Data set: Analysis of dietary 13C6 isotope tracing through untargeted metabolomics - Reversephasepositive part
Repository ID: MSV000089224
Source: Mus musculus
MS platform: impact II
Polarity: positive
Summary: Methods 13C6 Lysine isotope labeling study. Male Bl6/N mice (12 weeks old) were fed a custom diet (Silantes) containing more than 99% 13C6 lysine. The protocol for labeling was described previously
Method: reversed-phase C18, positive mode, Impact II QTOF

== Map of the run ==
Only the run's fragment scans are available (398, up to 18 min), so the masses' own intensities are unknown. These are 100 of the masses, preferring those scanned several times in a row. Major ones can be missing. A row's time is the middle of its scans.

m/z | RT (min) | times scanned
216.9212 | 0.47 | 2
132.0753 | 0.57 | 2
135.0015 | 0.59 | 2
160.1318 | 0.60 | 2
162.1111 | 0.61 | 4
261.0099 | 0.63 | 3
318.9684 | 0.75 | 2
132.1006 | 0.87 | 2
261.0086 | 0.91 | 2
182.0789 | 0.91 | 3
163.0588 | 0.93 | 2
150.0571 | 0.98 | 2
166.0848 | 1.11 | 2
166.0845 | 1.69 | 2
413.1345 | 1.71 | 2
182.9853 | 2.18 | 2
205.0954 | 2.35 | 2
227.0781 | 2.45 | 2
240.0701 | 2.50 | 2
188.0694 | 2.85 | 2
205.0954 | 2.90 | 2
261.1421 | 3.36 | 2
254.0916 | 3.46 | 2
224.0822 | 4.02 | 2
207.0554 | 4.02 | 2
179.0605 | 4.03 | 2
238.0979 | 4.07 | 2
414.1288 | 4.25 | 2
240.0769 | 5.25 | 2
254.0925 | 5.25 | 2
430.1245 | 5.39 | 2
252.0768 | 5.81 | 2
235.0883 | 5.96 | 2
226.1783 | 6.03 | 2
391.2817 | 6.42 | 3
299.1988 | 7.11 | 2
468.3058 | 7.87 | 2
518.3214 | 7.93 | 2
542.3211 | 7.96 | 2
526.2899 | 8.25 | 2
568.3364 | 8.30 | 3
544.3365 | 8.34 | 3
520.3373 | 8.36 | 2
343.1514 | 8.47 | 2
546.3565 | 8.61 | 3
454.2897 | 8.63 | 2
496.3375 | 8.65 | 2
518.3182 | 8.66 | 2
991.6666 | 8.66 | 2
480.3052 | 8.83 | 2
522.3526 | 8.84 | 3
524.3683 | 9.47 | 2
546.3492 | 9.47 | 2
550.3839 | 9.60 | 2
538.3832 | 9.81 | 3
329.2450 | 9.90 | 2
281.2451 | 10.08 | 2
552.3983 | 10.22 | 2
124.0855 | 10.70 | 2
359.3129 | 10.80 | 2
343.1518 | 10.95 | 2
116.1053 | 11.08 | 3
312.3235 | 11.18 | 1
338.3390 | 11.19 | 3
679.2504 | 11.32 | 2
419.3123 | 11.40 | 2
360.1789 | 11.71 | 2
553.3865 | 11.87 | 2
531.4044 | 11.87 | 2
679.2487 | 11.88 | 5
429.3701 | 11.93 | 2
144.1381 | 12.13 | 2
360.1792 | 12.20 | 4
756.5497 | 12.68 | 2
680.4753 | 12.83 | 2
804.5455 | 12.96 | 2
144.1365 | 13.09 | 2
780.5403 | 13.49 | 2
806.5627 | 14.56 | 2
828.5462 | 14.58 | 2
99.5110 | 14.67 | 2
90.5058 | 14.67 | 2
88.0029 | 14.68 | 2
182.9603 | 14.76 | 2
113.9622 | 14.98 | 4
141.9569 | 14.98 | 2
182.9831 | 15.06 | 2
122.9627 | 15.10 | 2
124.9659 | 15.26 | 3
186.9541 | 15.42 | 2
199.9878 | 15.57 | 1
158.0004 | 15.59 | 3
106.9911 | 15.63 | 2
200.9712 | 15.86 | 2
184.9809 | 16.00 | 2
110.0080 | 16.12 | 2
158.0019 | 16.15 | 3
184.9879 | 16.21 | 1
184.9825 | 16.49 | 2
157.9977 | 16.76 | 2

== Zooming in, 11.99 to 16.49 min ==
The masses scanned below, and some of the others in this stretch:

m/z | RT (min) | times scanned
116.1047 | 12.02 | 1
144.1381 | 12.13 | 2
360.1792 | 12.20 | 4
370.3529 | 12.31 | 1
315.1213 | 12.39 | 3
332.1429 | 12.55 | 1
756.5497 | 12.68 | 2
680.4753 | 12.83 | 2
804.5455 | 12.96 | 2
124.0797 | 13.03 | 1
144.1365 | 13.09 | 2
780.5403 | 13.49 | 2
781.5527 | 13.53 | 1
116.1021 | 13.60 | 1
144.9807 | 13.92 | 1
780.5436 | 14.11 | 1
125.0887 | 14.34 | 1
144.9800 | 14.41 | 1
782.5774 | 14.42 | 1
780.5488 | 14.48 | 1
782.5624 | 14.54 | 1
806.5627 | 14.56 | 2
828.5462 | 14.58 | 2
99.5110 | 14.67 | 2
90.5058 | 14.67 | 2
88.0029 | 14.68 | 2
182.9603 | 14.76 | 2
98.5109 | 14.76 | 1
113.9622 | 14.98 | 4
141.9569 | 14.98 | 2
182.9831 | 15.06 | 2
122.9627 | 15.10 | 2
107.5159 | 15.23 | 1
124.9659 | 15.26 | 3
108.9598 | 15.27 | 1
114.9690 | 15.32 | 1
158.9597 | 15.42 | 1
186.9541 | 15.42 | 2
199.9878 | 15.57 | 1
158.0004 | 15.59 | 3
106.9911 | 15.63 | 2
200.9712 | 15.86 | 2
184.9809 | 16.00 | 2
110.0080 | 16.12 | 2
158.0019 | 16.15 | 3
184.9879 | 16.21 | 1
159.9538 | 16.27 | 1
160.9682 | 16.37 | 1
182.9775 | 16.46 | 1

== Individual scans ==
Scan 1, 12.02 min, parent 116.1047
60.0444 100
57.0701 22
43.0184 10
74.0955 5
Not annotated.

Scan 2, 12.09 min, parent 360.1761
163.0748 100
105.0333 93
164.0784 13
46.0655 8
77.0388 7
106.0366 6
Likely Di(propylene glycol) dibenzoate, CC(COCC(C)OC(=O)c1ccccc1)OC(=O)c1ccccc1 or a close isomer (C20H22O5, [M+NH4]+). Estimated probability 0.82. Likely class: Benzene and substituted derivatives.
Possible structures for C20H22O5 [M+NH4]+ (probability): 36% Di(propylene glycol) dibenzoate, CC(COCC(C)OC(=O)c1ccccc1)OC(=O)c1ccccc1 | 14% 2-(2-benzoyloxypropoxy)propyl benzoate, CC(COC(=O)c1ccccc1)OCC(C)OC(=O)c1ccccc1 | 6% 2-(1-benzoyloxypropan-2-yloxy)propyl benzoate, CC(COC(=O)c1ccccc1)OC(C)COC(=O)c1ccccc1 | 4% 3-(3-benzoyloxypropoxy)propyl benzoate, O=C(OCCCOCCCOC(=O)c1ccccc1)c1ccccc1 | 40% none of these
Peak formulas, by exact mass: 77.0388 C6H5+ | 105.0333 C7H5O+ | 163.0748 C10H11O2+

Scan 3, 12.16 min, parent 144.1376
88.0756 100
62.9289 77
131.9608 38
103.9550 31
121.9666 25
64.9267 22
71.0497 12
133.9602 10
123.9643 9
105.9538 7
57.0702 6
Ion C8H18NO+, likely [M+H]+ of C8H17NO; structure open. Some main peaks are unassigned, so the spectrum may be mixed.

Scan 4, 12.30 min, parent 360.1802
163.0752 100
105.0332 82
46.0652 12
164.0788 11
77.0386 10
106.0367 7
Likely Di(propylene glycol) dibenzoate, CC(COCC(C)OC(=O)c1ccccc1)OC(=O)c1ccccc1 or a close isomer (C20H22O5, [M+NH4]+). Estimated probability 0.82. Likely class: Benzene and substituted derivatives.
Possible structures for C20H22O5 [M+NH4]+ (probability): 36% Di(propylene glycol) dibenzoate, CC(COCC(C)OC(=O)c1ccccc1)OC(=O)c1ccccc1 | 14% 2-(2-benzoyloxypropoxy)propyl benzoate, CC(COC(=O)c1ccccc1)OCC(C)OC(=O)c1ccccc1 | 6% 2-(1-benzoyloxypropan-2-yloxy)propyl benzoate, CC(COC(=O)c1ccccc1)OC(C)COC(=O)c1ccccc1 | 4% 3-(3-benzoyloxypropoxy)propyl benzoate, O=C(OCCCOCCCOC(=O)c1ccccc1)c1ccccc1 | 40% none of these
Peak formulas, by exact mass: 77.0386 C6H5+ | 105.0332 C7H5O+ | 163.0752 C10H11O2+

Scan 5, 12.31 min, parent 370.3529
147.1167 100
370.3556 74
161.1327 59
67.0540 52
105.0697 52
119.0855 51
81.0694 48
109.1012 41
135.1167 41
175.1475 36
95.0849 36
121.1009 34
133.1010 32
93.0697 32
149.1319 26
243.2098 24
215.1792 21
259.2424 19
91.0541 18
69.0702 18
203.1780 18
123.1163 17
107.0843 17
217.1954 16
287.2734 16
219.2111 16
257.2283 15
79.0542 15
Composition C27H45+; not identified further. What was isolated is the M+1 isotope of that ion. Estimated probability 0.98.

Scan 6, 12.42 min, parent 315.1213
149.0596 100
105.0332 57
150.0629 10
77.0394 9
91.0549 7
Likely Diethylene glycol dibenzoate, O=C(OCCOCCOC(=O)c1ccccc1)c1ccccc1 or a close isomer (C18H18O5, [M+H]+). Estimated probability 0.88.
Possible structures for C18H18O5 [M+H]+ (probability): 42% Diethylene glycol dibenzoate, O=C(OCCOCCOC(=O)c1ccccc1)c1ccccc1 | 58% none of these
Peak formulas, by exact mass: 77.0394 C6H5+ | 91.0549 C7H7+ | 105.0332 C7H5O+ | 149.0596 C9H9O2+

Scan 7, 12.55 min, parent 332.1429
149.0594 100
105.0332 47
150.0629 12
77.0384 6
Ranked ion formulas (unconfirmed): C13H22N3O7+, score 0.62. Top candidate: [M+H]+ of C13H21N3O7. Assuming C13H22N3O7+: assigned product ions: 149.0594 C9H9O2+, 105.0332 C7H5O+, 77.0384 C6H5+.

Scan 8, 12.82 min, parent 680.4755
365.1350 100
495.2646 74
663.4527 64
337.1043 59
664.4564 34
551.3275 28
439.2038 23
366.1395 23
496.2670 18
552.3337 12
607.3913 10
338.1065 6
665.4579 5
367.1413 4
Tentative composition C42H67NO4P+.

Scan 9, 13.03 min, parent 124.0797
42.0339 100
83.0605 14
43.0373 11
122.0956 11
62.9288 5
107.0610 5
No confident match or formula.

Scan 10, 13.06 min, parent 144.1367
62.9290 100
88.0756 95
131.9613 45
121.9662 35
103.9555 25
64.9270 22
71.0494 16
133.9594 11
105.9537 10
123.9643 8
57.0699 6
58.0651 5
Ion C8H18NO+, likely [M+H]+ of C8H17NO; structure open. Some main peaks are unassigned, so the spectrum may be mixed.

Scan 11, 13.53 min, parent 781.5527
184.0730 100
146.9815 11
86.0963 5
Likely the lipid PC 36:5 (C44H78NO8P, [M+H]+). What was isolated is the M+1 isotope of that ion. Estimated probability 0.78.

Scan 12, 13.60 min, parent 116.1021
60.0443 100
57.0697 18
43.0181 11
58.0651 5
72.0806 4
Unassigned.

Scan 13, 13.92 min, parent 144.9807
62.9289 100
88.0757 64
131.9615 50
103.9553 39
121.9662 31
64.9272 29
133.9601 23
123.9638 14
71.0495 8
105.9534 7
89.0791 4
Reads as inorganic or metal-containing ion. Estimated probability 0.80.

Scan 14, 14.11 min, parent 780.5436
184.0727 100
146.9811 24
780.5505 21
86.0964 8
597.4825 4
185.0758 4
Tentative composition C42H80NNaO8P+. Estimated probability 0.62. Likely class: Glycerophospholipids.
Peak formulas, by exact mass: 86.0964 C5H12N+ | 146.9811 C2H5NaO4P+ | 780.5505 C42H80NNaO8P+ (precursor)

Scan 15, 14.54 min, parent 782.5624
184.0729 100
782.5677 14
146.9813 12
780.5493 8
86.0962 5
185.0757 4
Tentative composition C44H81NO8P+. Estimated probability 0.70. Likely class: Glycerophospholipids.
Peak formulas, by exact mass: 86.0962 C5H12N+ | 184.0729 C5H15NO4P+ | 782.5677 C44H81NO8P+ (precursor)

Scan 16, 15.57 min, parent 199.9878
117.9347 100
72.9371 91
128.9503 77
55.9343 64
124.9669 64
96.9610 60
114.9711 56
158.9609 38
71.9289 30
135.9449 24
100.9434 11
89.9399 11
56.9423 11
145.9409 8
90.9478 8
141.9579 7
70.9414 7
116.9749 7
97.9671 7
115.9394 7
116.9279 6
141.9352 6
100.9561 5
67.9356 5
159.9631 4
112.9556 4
Reads as inorganic or metal-containing ion. Estimated probability 0.80.

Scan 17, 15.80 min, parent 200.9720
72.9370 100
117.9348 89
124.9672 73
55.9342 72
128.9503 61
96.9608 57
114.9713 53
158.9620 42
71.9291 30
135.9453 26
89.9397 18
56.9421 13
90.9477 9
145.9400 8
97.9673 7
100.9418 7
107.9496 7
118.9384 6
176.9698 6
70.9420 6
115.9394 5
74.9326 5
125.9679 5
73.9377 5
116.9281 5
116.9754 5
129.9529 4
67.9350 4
Reads as inorganic or metal-containing ion. Estimated probability 0.80.

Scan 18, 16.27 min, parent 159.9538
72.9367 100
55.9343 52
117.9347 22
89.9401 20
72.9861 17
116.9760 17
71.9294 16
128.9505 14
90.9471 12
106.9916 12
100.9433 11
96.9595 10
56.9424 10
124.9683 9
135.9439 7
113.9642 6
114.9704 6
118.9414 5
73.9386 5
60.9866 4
Reads as inorganic or metal-containing ion. Estimated probability 0.80.

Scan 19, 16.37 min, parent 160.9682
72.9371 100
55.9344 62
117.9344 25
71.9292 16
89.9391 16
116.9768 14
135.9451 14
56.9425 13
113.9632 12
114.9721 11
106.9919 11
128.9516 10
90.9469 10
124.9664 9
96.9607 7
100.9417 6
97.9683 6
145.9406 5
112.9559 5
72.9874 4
Reads as inorganic or metal-containing ion. Estimated probability 0.65.

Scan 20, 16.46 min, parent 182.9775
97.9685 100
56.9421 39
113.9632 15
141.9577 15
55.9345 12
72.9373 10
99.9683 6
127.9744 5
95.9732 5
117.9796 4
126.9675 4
Reads as inorganic or metal-containing ion. Estimated probability 0.80.

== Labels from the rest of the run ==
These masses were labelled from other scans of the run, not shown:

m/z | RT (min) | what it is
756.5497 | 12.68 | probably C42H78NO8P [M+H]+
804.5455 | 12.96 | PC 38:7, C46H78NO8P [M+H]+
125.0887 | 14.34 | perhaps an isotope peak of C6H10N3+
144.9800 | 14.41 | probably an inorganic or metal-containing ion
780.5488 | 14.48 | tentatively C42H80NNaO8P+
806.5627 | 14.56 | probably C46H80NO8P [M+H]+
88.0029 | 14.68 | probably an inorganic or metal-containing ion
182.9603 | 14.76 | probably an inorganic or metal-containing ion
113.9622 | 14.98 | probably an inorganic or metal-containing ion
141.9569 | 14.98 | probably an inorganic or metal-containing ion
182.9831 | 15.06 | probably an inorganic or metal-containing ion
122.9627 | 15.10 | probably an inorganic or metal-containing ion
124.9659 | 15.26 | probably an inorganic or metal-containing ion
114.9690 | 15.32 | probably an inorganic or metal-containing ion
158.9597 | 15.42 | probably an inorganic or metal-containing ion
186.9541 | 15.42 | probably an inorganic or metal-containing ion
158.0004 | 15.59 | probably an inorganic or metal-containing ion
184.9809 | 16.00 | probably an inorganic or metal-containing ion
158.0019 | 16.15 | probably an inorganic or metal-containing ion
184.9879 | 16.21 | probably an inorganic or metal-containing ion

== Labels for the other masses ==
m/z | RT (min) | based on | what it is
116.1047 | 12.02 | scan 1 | unknown
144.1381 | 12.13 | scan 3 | probably C8H17NO [M+H]+ (the spectrum may be mixed)
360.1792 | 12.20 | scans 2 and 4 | likely Di(propylene glycol) dibenzoate or an isomer, C20H22O5 [M+NH4]+, usually a lab contaminant
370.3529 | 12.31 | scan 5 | perhaps an isotope peak of C27H45+
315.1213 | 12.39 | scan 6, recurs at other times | likely Diethylene glycol dibenzoate or an isomer, C18H18O5 [M+H]+, usually a lab contaminant (perhaps background, or a peak's tail)
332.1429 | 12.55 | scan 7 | unknown
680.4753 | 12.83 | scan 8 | tentatively C42H67NO4P+
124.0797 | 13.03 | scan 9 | unknown
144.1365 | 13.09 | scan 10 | probably C8H17NO [M+H]+ (the spectrum may be mixed)
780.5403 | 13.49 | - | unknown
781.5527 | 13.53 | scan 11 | perhaps an isotope peak of C44H79NO8P+
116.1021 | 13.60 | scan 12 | unknown
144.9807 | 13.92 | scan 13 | probably an inorganic or metal-containing ion
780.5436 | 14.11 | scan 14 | tentatively C42H80NNaO8P+
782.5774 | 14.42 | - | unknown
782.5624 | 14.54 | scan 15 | tentatively C44H81NO8P+
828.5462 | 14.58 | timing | probably [M+Na]+ of the molecule that gives 806.5627 (C46H80NO8P)
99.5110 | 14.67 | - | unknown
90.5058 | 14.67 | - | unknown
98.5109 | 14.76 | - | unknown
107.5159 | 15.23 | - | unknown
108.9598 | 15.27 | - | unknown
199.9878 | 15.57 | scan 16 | probably an inorganic or metal-containing ion
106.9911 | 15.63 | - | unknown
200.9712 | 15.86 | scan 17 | probably an inorganic or metal-containing ion
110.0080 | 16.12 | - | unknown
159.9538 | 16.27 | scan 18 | probably an inorganic or metal-containing ion
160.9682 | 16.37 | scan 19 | probably an inorganic or metal-containing ion
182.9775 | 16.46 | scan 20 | probably an inorganic or metal-containing ion

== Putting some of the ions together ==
- At 14.56 min, 2 masses probably come from one molecule, C46H80NO8P: 806.5627 [M+H]+ and 828.5462 [M+Na]+.